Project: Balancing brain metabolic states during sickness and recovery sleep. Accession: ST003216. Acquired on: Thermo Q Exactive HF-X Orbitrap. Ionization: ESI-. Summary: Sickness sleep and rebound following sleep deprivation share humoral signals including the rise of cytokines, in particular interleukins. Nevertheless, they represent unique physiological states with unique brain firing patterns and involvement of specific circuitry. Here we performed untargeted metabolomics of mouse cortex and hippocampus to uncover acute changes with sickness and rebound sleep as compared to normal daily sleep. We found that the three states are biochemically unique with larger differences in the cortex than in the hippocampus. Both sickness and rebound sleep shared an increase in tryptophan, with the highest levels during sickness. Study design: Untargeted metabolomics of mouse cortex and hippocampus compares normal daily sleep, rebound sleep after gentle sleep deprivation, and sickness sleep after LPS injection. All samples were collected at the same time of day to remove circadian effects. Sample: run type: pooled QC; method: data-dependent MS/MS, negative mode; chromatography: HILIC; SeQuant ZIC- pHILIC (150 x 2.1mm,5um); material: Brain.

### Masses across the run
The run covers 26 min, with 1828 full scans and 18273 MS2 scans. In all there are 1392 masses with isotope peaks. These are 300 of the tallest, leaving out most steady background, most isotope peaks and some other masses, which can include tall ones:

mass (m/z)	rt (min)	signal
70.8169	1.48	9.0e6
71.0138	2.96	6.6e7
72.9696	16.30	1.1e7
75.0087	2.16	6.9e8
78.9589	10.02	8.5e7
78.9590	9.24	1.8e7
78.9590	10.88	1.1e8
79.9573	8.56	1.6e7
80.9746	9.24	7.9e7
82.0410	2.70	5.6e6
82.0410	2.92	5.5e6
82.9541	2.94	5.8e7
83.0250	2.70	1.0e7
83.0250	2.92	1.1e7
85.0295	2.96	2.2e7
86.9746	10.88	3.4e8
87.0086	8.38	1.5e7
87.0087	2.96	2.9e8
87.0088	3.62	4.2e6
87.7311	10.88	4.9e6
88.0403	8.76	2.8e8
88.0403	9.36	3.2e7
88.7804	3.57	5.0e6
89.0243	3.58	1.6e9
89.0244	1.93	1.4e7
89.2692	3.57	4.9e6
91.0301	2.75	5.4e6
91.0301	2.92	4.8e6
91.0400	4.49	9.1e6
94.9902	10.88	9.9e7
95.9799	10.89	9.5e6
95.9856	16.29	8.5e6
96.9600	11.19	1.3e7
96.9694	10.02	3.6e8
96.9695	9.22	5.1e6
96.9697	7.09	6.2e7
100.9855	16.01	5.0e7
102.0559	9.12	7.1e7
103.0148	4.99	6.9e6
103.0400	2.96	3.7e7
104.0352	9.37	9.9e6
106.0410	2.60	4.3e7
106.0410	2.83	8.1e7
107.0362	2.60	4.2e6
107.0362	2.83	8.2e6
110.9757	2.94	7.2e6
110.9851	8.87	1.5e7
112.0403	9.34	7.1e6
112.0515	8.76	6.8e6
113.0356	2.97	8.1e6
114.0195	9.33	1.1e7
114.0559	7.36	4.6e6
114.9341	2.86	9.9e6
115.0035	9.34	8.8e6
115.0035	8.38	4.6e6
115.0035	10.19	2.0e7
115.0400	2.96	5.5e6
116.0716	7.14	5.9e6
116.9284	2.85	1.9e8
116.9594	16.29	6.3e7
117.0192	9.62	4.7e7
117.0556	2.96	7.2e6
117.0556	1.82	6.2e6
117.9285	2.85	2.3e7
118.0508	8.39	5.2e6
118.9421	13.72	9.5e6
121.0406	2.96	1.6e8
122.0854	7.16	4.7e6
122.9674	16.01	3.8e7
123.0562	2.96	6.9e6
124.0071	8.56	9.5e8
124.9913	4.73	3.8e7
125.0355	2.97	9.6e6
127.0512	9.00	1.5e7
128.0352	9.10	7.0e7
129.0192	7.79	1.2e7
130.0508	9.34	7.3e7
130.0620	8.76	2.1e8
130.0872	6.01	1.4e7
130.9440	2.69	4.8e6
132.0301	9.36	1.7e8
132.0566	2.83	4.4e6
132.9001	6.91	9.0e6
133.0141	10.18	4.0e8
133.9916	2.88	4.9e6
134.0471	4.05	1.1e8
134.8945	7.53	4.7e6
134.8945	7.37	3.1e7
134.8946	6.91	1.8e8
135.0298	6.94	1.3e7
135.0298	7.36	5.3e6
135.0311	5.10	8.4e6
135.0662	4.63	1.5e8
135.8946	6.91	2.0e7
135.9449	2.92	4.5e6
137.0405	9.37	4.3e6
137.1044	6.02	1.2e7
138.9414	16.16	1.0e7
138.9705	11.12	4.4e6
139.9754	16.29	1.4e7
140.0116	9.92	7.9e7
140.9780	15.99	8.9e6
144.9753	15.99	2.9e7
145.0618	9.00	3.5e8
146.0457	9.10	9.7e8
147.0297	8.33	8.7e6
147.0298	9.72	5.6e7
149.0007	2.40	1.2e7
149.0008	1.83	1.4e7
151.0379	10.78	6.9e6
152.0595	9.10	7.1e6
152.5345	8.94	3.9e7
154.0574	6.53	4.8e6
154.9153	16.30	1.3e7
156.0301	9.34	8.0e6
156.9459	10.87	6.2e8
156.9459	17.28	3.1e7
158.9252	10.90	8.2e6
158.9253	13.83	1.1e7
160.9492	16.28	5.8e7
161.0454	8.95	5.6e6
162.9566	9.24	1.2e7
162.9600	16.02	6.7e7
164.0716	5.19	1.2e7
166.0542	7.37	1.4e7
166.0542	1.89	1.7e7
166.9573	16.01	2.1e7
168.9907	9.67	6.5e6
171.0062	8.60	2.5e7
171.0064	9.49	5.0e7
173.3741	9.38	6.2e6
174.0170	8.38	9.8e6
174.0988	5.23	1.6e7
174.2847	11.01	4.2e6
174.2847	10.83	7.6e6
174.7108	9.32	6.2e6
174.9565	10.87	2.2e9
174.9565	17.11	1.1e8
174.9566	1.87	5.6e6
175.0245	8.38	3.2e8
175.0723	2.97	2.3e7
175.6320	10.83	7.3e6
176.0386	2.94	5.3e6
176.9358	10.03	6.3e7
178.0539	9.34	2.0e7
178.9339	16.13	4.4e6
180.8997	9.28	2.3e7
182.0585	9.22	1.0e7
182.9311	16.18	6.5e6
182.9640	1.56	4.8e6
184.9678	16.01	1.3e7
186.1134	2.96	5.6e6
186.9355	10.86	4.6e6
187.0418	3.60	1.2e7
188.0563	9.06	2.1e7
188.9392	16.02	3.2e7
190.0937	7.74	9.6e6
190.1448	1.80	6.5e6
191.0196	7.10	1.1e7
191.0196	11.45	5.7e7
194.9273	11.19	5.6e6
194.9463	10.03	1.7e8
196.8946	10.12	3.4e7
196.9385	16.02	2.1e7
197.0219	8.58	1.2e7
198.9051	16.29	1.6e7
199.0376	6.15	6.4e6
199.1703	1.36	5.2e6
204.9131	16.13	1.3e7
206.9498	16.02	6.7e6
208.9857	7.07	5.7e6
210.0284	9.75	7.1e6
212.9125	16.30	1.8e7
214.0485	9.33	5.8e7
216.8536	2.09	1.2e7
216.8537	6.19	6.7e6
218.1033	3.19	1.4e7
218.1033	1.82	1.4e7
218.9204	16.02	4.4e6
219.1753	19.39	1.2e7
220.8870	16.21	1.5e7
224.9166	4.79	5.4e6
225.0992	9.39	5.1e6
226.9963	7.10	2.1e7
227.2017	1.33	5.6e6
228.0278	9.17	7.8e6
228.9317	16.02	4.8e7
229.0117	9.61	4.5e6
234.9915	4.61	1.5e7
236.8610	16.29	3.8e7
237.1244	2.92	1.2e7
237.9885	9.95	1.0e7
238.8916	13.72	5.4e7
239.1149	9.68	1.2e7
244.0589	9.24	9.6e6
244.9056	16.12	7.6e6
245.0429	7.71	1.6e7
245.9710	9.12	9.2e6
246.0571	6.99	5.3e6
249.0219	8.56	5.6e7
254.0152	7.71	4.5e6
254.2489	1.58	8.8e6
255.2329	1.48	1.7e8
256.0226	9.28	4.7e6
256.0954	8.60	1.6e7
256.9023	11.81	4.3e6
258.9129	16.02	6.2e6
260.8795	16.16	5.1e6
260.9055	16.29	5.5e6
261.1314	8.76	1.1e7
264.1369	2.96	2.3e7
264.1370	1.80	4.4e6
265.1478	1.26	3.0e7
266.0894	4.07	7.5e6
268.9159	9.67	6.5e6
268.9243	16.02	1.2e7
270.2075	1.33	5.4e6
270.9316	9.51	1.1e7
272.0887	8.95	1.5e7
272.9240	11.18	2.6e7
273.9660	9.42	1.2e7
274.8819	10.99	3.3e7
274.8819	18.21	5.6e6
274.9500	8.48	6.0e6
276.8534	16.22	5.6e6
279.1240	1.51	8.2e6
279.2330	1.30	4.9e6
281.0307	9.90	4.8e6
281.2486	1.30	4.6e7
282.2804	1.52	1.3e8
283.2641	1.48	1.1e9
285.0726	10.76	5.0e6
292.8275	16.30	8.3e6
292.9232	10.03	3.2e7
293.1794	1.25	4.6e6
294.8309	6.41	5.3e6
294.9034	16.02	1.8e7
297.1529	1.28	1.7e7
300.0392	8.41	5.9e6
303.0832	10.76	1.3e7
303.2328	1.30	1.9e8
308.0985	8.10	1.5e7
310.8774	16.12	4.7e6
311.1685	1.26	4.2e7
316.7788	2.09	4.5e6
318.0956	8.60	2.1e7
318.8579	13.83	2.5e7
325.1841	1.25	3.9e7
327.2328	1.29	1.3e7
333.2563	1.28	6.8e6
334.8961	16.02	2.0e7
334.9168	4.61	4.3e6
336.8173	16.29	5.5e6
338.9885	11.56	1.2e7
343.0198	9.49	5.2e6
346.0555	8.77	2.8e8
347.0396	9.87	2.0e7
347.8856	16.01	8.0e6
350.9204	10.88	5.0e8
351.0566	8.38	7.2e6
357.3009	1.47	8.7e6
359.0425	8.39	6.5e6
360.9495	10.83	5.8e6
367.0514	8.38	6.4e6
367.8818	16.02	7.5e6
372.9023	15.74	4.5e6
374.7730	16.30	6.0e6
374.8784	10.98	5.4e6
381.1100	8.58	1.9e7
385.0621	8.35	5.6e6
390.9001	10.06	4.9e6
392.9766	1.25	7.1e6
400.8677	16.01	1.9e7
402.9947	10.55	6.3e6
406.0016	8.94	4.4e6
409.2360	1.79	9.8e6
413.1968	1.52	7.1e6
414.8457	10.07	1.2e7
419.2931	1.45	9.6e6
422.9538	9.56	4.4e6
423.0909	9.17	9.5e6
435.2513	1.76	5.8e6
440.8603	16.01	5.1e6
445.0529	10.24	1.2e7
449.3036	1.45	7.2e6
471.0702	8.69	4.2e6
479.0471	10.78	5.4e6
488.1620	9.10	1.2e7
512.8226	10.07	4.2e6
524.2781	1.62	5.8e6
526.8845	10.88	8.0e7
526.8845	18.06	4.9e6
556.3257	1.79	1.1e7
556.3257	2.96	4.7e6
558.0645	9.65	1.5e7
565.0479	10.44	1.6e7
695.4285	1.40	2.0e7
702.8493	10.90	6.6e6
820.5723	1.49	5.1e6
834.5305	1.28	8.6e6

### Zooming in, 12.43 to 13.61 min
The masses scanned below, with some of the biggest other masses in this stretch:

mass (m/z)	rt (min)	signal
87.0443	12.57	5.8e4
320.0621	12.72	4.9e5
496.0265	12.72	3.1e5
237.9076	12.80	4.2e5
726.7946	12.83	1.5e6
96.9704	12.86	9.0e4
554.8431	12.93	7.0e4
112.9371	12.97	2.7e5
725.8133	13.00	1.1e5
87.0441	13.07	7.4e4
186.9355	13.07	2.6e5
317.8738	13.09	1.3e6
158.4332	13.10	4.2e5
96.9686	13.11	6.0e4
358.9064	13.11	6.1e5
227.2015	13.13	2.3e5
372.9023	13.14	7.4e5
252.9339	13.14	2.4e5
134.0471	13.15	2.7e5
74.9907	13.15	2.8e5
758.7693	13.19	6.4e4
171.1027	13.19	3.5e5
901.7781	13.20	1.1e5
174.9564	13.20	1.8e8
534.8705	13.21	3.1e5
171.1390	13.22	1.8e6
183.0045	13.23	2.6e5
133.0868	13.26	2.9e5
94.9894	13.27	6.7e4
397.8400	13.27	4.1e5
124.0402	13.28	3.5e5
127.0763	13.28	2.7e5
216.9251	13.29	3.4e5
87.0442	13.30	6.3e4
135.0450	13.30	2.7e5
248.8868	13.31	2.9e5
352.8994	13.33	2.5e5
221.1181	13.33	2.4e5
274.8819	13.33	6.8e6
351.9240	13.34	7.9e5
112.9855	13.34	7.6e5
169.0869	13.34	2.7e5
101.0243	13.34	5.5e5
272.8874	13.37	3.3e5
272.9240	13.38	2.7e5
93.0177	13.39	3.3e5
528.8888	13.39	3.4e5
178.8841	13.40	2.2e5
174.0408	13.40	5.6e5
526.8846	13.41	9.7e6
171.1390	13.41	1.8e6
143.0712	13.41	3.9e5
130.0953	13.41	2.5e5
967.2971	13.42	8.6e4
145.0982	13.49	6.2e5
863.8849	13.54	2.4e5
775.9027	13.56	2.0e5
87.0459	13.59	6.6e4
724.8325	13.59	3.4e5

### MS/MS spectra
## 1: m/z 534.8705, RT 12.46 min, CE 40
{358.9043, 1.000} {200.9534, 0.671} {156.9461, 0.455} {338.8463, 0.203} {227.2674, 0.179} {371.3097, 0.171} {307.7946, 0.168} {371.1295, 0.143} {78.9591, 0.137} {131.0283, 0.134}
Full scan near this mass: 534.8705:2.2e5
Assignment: Reads as inorganic or metal-containing ion. (p = 0.80)

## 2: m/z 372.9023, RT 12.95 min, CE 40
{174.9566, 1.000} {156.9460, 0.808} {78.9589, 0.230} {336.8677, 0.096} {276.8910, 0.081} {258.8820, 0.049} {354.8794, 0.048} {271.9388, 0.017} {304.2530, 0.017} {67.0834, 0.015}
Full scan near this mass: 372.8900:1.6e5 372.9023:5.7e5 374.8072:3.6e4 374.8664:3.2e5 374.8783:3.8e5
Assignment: Reads as inorganic or metal-containing ion. (p = 0.80)

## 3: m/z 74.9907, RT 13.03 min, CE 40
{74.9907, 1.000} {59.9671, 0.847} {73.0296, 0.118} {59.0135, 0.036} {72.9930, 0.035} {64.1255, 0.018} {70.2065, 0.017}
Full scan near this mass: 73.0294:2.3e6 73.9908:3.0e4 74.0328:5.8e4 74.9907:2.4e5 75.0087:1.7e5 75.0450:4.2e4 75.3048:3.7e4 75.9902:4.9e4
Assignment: Ion C2H3OS-, likely [M-H]- of C2H4OS; structure open. (p = 0.88) The spectrum may be mixed.
Ranked candidates for C2H4OS [M-H]-:
  Thioacetic acid, CC(=O)S: 0.43
  something else: 0.57

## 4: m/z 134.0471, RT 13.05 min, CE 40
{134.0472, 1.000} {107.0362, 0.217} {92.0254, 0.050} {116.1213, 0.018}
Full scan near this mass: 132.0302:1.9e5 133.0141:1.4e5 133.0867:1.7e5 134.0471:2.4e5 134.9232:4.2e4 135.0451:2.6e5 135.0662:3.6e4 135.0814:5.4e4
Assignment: Composition C5H4N5-; not identified further. (p = 1.00).
Peaks:
  134.0472 = precursor
  107.0362 = C4H3N4- loss of HCN
  92.0254 = C4H2N3- loss of CH2N2

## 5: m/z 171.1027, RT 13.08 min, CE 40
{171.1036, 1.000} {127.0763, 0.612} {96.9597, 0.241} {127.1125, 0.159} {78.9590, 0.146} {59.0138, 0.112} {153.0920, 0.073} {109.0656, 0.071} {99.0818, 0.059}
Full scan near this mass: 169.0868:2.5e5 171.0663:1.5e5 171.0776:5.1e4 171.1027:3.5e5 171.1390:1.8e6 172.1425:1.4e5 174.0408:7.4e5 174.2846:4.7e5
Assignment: Composition C9H15O3-; not identified further. (p = 0.99).
Peaks:
  171.1036 = precursor
  153.0920 = C9H13O2- loss of H2O
  127.1125 = C8H15O- loss of CO2
  127.0763 = C7H11O2- loss of C2H4O
  109.0656 = C7H9O- loss of C2H6O2
  99.0818 = C6H11O- loss of C3H4O2
  59.0138 = C2H3O2-

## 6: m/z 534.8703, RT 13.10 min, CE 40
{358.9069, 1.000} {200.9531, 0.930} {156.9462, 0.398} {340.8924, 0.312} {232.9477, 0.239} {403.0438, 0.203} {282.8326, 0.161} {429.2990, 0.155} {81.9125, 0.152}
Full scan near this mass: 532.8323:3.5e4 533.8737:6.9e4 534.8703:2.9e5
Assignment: Reads as inorganic or metal-containing ion. (p = 0.80)

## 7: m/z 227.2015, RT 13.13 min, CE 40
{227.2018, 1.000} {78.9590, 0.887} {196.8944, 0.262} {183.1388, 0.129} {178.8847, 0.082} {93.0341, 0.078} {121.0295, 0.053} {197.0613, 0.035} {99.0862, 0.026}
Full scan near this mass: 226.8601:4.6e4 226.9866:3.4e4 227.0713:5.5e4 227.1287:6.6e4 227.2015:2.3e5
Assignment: Best ion formula, uncertain: C14H27O2-.

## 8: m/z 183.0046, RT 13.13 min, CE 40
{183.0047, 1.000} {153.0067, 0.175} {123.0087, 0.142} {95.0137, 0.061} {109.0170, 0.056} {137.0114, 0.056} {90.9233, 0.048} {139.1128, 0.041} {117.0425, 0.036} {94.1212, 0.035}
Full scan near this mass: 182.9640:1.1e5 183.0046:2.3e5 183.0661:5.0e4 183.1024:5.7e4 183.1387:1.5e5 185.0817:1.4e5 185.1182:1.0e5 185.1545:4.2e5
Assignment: Tentative: 2,4-Dinitrophenol (C6H4N2O5, [M-H]-), [N+](=O)([O-])c1cc([N+](=O)[O-])ccc1O, or a close isomer. Belongs to Benzenoids / Phenols.
Peaks:
  183.0047 = precursor
  109.0170 = C5H3NO2-•
  95.0137 = C5H3O2- loss of CN2O3

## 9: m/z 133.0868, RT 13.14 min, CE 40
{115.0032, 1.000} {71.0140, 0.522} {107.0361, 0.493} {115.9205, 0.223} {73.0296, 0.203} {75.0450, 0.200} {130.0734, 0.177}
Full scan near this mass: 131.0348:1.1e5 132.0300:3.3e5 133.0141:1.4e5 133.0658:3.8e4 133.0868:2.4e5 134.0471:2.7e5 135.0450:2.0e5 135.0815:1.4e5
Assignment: Best ion formula, uncertain: C6H13O3-. Much of the strong signal is not assigned to this ion.

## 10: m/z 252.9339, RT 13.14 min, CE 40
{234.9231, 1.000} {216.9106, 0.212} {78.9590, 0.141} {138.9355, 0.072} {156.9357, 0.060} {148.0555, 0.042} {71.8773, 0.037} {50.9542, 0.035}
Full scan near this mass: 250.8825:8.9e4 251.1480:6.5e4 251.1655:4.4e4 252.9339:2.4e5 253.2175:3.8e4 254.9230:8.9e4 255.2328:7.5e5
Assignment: Reads as inorganic or metal-containing ion. (p = 0.80)

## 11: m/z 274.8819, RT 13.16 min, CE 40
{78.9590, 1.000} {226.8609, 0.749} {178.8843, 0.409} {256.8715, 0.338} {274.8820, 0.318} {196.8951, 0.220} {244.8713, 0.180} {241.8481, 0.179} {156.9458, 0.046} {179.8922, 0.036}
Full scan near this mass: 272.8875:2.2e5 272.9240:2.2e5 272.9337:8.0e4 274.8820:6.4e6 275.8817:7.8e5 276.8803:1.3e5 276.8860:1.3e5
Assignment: Reads as inorganic or metal-containing ion. (p = 0.80)

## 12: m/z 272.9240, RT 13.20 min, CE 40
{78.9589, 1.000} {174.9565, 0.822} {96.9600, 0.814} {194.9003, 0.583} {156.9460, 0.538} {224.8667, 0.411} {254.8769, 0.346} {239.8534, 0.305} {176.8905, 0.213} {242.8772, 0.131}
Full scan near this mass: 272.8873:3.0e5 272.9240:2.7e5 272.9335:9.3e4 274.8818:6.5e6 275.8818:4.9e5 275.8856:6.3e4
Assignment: Reads as inorganic or metal-containing ion. (p = 0.80) The spectrum may be mixed.

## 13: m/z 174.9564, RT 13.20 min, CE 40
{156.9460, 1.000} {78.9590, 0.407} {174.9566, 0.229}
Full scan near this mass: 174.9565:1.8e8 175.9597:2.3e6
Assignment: [M-H]- of CH6O6P2, probably Medronic acid, O=P(O)(O)CP(=O)(O)O. (p = 0.81). Likely class: Organic phosphonic acids and derivatives.
Peaks:
  174.9566 = precursor
  156.9460 = CH3O5P2- loss of H2O
  78.9590 = O3P- metaphosphate
Ranked candidates for CH6O6P2 [M-H]-:
  Medronic acid, O=P(O)(O)CP(=O)(O)O: 0.81
  something else: 0.19

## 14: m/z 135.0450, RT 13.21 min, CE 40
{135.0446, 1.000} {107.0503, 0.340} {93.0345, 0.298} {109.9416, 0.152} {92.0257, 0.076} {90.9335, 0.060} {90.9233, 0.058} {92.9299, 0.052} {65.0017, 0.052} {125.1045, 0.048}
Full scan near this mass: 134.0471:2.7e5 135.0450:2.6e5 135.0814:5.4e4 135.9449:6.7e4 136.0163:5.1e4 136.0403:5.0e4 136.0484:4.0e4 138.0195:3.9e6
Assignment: Ion C8H7O2-, likely [M-H]- of C8H8O2; structure open. (p = 0.98). Likely class: Benzene and substituted derivatives.
Peaks:
  135.0446 = precursor
  107.0503 = C7H7O- loss of CO
  93.0345 = C6H5O- loss of C2H2O
Ranked candidates for C8H8O2 [M-H]-:
  Phenylacetic acid, O=C(O)Cc1ccccc1: 0.14
  2-Hydroxyacetophenone, O=C(CO)c1ccccc1: 0.14
  2'-Hydroxyacetophenone, CC(=O)c1ccccc1O: 0.06
  3-Hydroxyacetophenone, CC(=O)c1cccc(O)c1: 0.04
  Methyl benzoate, COC(=O)c1ccccc1: 0.03
  something else: 0.59

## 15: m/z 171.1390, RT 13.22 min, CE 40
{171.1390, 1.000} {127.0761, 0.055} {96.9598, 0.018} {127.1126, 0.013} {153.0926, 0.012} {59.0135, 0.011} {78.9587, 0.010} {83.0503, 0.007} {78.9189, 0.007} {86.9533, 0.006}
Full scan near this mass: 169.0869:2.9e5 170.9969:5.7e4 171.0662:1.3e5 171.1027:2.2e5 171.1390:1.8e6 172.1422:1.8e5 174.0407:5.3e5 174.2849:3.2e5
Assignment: Ion C10H19O2-, likely [M-H]- of C10H20O2; structure open. (p = 0.96).
Peaks:
  171.1390 = precursor
  127.1126 = C8H15O- loss of C2H4O
  127.0761 = C7H11O2- loss of C3H8
  83.0503 = C5H7O- loss of C5H12O
  59.0135 = C2H3O2-

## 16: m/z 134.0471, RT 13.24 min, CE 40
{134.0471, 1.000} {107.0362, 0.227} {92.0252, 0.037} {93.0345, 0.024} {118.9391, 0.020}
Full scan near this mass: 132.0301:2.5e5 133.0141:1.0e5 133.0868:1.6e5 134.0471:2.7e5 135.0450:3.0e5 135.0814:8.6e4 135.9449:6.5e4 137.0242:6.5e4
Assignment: Composition C5H4N5-; not identified further. (p = 1.00).
Peaks:
  134.0471 = precursor
  107.0362 = C4H3N4- loss of HCN
  92.0252 = C4H2N3- loss of CH2N2

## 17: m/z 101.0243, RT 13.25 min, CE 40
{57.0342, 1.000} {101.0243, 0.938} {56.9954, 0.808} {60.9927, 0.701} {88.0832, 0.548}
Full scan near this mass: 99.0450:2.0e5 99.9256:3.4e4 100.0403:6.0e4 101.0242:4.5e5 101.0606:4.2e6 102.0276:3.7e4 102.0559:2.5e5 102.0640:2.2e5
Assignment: Composition C4H5O3-; not identified further. (p = 1.00).
Peaks:
  101.0243 = precursor
  60.9927 = CHO3- loss of C3H4
  57.0342 = C3H5O- loss of CO2

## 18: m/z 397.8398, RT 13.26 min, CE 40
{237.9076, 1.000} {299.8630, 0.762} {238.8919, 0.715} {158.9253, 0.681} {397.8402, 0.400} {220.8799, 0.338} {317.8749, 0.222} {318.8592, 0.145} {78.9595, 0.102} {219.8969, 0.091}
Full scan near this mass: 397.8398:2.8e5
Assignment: Reads as inorganic or metal-containing ion. (p = 0.65)

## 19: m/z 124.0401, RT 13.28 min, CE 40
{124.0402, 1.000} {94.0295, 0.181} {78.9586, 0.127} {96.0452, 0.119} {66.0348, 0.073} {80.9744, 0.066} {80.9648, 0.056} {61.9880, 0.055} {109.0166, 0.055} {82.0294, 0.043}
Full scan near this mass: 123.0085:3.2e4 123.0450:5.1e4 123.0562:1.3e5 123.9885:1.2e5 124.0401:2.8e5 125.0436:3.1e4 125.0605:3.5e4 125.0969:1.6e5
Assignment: Composition C6H6NO2-; not identified further. (p = 1.00).
Peaks:
  124.0402 = precursor
  109.0166 = C5H3NO2-•
  96.0452 = C5H6NO- loss of CO
  94.0295 = C5H4NO- loss of CH2O
  82.0294 = C4H4NO- loss of C2H2O
  66.0348 = C4H4N- loss of C2H2O2

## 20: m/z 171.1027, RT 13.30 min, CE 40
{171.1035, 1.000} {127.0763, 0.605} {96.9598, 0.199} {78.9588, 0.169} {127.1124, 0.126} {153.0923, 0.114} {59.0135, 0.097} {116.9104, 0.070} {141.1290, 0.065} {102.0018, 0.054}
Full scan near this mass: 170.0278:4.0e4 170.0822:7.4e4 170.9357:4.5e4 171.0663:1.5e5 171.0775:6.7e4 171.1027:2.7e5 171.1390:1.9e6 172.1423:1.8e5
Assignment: Composition C9H15O3-; not identified further. (p = 0.99).
Peaks:
  171.1035 = precursor
  153.0923 = C9H13O2- loss of H2O
  127.1124 = C8H15O- loss of CO2
  127.0763 = C7H11O2- loss of C2H4O
  59.0135 = C2H3O2-

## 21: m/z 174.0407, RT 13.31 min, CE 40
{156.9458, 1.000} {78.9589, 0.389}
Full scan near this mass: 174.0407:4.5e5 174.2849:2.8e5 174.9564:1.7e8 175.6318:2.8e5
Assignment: Best ion formula, uncertain: C6H8NO5-. Much of the strong signal is not assigned to this ion.

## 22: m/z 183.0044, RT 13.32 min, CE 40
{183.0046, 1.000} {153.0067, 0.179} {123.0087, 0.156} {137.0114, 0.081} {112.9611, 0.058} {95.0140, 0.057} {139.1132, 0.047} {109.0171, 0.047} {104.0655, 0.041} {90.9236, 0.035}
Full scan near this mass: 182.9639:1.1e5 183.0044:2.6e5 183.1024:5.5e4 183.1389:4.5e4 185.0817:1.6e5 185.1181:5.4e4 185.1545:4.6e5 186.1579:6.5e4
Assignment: Ion C6H3N2O5-, likely [M-H]- of C6H4N2O5; structure open.

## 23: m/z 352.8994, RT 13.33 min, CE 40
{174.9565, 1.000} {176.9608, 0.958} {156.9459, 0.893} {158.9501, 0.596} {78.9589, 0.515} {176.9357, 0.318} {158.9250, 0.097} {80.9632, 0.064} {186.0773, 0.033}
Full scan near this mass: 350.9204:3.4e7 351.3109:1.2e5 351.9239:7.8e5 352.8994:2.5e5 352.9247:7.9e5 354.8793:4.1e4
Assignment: Reads as inorganic or metal-containing ion. (p = 0.80) The spectrum may be mixed.

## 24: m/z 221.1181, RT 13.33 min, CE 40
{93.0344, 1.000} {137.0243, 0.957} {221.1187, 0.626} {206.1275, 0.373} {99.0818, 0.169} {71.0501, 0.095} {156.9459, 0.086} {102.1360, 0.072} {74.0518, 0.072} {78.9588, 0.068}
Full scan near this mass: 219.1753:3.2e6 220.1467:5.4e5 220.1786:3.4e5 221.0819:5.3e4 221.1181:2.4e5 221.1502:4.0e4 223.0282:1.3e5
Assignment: Tentatively Hexyl salicylate, CCCCCCOC(=O)c1ccccc1O or a related isomer (C13H18O3, [M-H]-). (p = 0.51). Likely class: Benzene and substituted derivatives.
Peaks:
  221.1187 = precursor
  137.0243 = C7H5O3- loss of C6H12
  99.0818 = C6H11O-
  93.0344 = C6H5O-
  71.0501 = C4H7O-
Ranked candidates for C13H18O3 [M-H]-:
  Hexyl salicylate, CCCCCCOC(=O)c1ccccc1O: 0.39
  something else: 0.61

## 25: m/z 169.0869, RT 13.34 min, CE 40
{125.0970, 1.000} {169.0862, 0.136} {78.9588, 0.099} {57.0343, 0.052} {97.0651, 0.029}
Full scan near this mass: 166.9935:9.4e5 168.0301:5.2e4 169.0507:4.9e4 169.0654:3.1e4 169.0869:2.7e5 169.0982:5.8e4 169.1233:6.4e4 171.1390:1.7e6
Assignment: Ion C9H13O3-, likely [M-H]- of C9H14O3; structure open. (p = 0.93).
Peaks:
  169.0862 = precursor
  125.0970 = C8H13O- loss of CO2
  57.0343 = C3H5O-

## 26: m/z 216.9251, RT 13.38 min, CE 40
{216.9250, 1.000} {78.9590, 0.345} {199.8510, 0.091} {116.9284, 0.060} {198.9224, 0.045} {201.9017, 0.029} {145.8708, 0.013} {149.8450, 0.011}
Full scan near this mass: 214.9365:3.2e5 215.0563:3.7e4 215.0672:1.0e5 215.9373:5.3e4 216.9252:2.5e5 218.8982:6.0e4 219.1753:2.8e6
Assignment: Reads as inorganic or metal-containing ion. (p = 0.80)

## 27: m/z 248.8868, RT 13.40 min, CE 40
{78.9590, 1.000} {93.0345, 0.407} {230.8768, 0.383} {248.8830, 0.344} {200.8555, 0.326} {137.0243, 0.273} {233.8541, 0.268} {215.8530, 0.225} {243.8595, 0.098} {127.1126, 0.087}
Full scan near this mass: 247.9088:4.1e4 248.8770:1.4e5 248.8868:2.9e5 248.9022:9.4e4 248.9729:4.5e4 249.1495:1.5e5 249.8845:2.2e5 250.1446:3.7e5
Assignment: Reads as inorganic or metal-containing ion. (p = 0.80) The spectrum may be mixed.

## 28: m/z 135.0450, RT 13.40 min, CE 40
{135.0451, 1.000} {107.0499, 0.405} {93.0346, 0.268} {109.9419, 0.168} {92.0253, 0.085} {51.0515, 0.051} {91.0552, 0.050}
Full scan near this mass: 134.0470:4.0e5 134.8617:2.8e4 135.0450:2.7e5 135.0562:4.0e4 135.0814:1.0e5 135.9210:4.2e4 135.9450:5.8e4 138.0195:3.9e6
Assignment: Ion C8H7O2-, likely [M-H]- of C8H8O2; structure open. (p = 0.98). Likely class: Benzene and substituted derivatives.
Peaks:
  135.0451 = precursor
  107.0499 = C7H7O- loss of CO
  93.0346 = C6H5O- loss of C2H2O
  91.0552 = C7H7- loss of CO2
Ranked candidates for C8H8O2 [M-H]-:
  Phenylacetic acid, O=C(O)Cc1ccccc1: 0.14
  2-Hydroxyacetophenone, O=C(CO)c1ccccc1: 0.14
  2'-Hydroxyacetophenone, CC(=O)c1ccccc1O: 0.06
  3-Hydroxyacetophenone, CC(=O)c1cccc(O)c1: 0.04
  Methyl benzoate, COC(=O)c1ccccc1: 0.03
  something else: 0.59

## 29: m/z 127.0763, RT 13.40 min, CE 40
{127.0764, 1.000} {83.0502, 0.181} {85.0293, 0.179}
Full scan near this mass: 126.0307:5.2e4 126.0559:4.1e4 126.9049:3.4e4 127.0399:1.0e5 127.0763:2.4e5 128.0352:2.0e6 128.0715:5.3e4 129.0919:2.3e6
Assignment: Ion C7H11O2-, likely [M-H]- of C7H12O2; structure open. (p = 0.98).
Peaks:
  127.0764 = precursor
  85.0293 = C4H5O2- loss of C3H6
  83.0502 = C5H7O- loss of C2H4O

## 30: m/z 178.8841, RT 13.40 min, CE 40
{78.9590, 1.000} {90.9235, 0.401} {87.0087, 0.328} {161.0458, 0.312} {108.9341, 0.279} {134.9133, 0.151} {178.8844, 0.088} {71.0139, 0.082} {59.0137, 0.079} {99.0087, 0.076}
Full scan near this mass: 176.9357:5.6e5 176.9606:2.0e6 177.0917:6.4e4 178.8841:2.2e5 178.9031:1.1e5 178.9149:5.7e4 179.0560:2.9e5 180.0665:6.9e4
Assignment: No annotation. The spectrum may be mixed.

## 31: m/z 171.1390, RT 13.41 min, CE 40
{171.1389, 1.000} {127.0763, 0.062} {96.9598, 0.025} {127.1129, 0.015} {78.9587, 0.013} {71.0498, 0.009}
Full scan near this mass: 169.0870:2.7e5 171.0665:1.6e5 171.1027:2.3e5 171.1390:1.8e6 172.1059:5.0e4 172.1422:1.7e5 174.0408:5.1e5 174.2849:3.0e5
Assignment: Ion C10H19O2-, likely [M-H]- of C10H20O2; structure open. (p = 0.99).
Peaks:
  171.1389 = precursor
  127.1129 = C8H15O- loss of C2H4O
  127.0763 = C7H11O2- loss of C3H8
  71.0498 = C4H7O-

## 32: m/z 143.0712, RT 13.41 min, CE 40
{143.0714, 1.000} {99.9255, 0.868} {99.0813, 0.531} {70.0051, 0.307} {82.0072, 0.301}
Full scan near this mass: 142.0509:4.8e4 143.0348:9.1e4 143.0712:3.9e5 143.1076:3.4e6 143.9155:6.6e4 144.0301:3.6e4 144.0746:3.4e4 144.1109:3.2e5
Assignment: Composition C7H11O3-; not identified further. The spectrum may be mixed.

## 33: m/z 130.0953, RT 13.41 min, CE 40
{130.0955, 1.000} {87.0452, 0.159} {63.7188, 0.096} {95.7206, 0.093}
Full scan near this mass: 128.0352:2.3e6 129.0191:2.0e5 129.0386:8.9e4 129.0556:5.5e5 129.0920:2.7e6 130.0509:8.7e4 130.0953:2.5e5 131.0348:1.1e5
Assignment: Composition C7H13O2-; not identified further. The selected precursor is its M+1 isotope peak.

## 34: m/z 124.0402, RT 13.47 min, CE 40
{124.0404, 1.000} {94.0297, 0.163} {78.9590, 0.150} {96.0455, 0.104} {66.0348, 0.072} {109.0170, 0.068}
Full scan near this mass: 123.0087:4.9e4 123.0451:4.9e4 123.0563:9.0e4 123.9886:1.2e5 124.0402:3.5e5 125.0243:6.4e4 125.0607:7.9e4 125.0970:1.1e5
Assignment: Composition C6H6NO2-; not identified further. (p = 1.00).
Peaks:
  124.0404 = precursor
  109.0170 = C5H3NO2-•
  96.0455 = C5H6NO- loss of CO
  94.0297 = C5H4NO- loss of CH2O
  66.0348 = C4H4N- loss of C2H2O2

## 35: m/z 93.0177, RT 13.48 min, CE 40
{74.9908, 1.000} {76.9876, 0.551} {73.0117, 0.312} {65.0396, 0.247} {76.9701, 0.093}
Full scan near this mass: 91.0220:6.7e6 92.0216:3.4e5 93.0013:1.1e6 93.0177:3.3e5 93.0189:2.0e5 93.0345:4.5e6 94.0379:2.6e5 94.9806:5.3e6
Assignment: Neutral losses: HF to 73.0117. The spectrum may be mixed.

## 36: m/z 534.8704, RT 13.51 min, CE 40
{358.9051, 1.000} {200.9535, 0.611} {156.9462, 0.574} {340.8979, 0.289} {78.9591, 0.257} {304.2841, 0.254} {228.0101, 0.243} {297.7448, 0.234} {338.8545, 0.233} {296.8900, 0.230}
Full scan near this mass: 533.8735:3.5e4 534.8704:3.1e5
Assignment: Reads as inorganic or metal-containing ion. (p = 0.65)

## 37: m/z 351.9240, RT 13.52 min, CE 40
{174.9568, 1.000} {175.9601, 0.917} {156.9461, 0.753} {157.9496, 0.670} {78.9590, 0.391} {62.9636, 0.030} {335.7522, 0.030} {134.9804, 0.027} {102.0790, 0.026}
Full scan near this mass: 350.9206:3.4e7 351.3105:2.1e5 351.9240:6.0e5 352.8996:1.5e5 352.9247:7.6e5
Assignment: Reads as inorganic or metal-containing ion. (p = 0.80)

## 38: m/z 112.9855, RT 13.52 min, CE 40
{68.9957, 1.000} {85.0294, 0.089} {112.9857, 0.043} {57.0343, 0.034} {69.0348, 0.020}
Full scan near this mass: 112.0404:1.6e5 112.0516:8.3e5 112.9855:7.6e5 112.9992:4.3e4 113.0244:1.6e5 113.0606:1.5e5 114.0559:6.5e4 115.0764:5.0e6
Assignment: [M-H]- of C2HF3O2, probably Trifluoroacetic acid, O=C(O)C(F)(F)F. (p = 0.82). Likely class: Carboxylic acids and derivatives.
Peaks:
  112.9857 = precursor
  68.9957 = CF3- loss of CO2
Ranked candidates for C2HF3O2 [M-H]-:
  Trifluoroacetic acid, O=C(O)C(F)(F)F: 0.82
  something else: 0.18

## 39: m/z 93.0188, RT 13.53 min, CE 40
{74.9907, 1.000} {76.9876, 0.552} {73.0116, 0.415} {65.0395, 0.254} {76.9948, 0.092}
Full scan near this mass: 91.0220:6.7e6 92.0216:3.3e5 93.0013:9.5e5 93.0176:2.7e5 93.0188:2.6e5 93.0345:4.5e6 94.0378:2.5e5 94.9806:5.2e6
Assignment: Neutral losses: HF to 73.0116. The spectrum may be mixed.

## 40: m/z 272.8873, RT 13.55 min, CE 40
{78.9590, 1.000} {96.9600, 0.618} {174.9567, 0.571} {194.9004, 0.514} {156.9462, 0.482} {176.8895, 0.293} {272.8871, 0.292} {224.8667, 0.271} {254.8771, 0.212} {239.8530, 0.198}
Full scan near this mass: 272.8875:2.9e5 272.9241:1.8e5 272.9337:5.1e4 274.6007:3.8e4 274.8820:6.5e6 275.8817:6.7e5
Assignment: Reads as inorganic or metal-containing ion. (p = 0.80)

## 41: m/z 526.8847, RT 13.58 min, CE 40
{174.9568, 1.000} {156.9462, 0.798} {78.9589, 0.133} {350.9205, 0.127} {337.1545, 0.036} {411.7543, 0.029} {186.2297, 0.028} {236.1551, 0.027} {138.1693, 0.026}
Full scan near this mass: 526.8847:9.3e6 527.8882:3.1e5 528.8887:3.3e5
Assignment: Reads as inorganic or metal-containing ion. (p = 0.80)

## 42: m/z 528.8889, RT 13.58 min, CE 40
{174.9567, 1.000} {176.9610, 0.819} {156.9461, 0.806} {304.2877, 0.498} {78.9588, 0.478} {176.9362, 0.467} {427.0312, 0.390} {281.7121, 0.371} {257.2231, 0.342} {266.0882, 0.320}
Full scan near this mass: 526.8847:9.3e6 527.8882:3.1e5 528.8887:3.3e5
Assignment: Reads as inorganic or metal-containing ion. (p = 0.65)

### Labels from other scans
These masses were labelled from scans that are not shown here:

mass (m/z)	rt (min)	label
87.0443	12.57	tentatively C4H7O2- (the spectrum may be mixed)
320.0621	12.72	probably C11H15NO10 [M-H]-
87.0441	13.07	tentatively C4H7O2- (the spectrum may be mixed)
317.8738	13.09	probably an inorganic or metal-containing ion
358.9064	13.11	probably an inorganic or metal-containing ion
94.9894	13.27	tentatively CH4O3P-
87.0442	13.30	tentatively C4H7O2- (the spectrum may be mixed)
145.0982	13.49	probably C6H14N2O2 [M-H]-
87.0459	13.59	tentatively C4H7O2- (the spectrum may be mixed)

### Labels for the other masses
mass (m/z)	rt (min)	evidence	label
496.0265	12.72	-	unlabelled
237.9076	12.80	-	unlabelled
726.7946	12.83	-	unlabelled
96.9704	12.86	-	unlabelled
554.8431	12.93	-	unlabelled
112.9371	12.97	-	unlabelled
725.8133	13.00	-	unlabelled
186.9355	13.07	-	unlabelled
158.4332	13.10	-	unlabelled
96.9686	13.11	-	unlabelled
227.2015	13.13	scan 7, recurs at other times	tentatively C14H27O2- (perhaps background, or a peak's tail)
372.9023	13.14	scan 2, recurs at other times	probably an inorganic or metal-containing ion (perhaps background, or a peak's tail)
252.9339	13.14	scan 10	probably an inorganic or metal-containing ion
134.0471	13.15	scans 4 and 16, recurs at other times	C5H4N5- (perhaps background, or a peak's tail)
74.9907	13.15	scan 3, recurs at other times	probably C2H4OS [M-H]- (the spectrum may be mixed) (perhaps background, or a peak's tail)
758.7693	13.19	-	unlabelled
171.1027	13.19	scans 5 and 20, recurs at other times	C9H15O3- (perhaps background, or a peak's tail)
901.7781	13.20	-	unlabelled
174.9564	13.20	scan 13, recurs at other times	likely Medronic acid, CH6O6P2 [M-H]- (perhaps background, or a peak's tail)
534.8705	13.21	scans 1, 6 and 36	probably an inorganic or metal-containing ion
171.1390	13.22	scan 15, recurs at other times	probably C10H20O2 [M-H]- (perhaps background, or a peak's tail)
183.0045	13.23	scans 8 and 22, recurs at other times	tentatively 2,4-Dinitrophenol or an isomer, C6H4N2O5 [M-H]- (perhaps background, or a peak's tail)
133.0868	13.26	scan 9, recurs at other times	tentatively C6H13O3- (the spectrum may be mixed) (perhaps background, or a peak's tail)
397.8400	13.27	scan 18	probably an inorganic or metal-containing ion
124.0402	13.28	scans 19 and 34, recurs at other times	C6H6NO2- (perhaps background, or a peak's tail)
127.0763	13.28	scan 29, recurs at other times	probably C7H12O2 [M-H]- (perhaps background, or a peak's tail)
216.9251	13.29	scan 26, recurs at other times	probably an inorganic or metal-containing ion (perhaps background, or a peak's tail)
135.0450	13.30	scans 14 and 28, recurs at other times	probably C8H8O2 [M-H]- (perhaps background, or a peak's tail)
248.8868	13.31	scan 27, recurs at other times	probably an inorganic or metal-containing ion (perhaps background, or a peak's tail)
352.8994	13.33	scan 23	probably an inorganic or metal-containing ion
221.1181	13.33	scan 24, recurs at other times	tentatively Hexyl salicylate or an isomer, C13H18O3 [M-H]- (perhaps background, or a peak's tail)
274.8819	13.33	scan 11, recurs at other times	probably an inorganic or metal-containing ion (perhaps background, or a peak's tail)
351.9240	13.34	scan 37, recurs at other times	probably an inorganic or metal-containing ion (perhaps background, or a peak's tail)
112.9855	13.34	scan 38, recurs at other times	likely Trifluoroacetic acid, C2HF3O2 [M-H]-, usually a lab contaminant (perhaps background, or a peak's tail)
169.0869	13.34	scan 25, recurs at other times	probably C9H14O3 [M-H]- (perhaps background, or a peak's tail)
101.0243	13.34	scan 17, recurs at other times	C4H5O3- (perhaps background, or a peak's tail)
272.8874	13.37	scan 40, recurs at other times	probably an inorganic or metal-containing ion (perhaps background, or a peak's tail)
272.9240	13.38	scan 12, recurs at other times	probably an inorganic or metal-containing ion (perhaps background, or a peak's tail)
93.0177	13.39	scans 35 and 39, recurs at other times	unlabelled (perhaps background, or a peak's tail)
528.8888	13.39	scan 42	probably an inorganic or metal-containing ion
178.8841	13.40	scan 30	unlabelled
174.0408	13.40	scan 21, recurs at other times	tentatively C6H8NO5- (the spectrum may be mixed) (perhaps background, or a peak's tail)
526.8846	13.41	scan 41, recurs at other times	probably an inorganic or metal-containing ion (perhaps background, or a peak's tail)
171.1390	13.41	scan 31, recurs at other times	probably C10H20O2 [M-H]- (perhaps background, or a peak's tail)
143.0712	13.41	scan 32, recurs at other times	probably C7H11O3- (the spectrum may be mixed) (perhaps background, or a peak's tail)
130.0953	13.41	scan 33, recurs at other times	perhaps an isotope peak of C7H13O2- (perhaps background, or a peak's tail)
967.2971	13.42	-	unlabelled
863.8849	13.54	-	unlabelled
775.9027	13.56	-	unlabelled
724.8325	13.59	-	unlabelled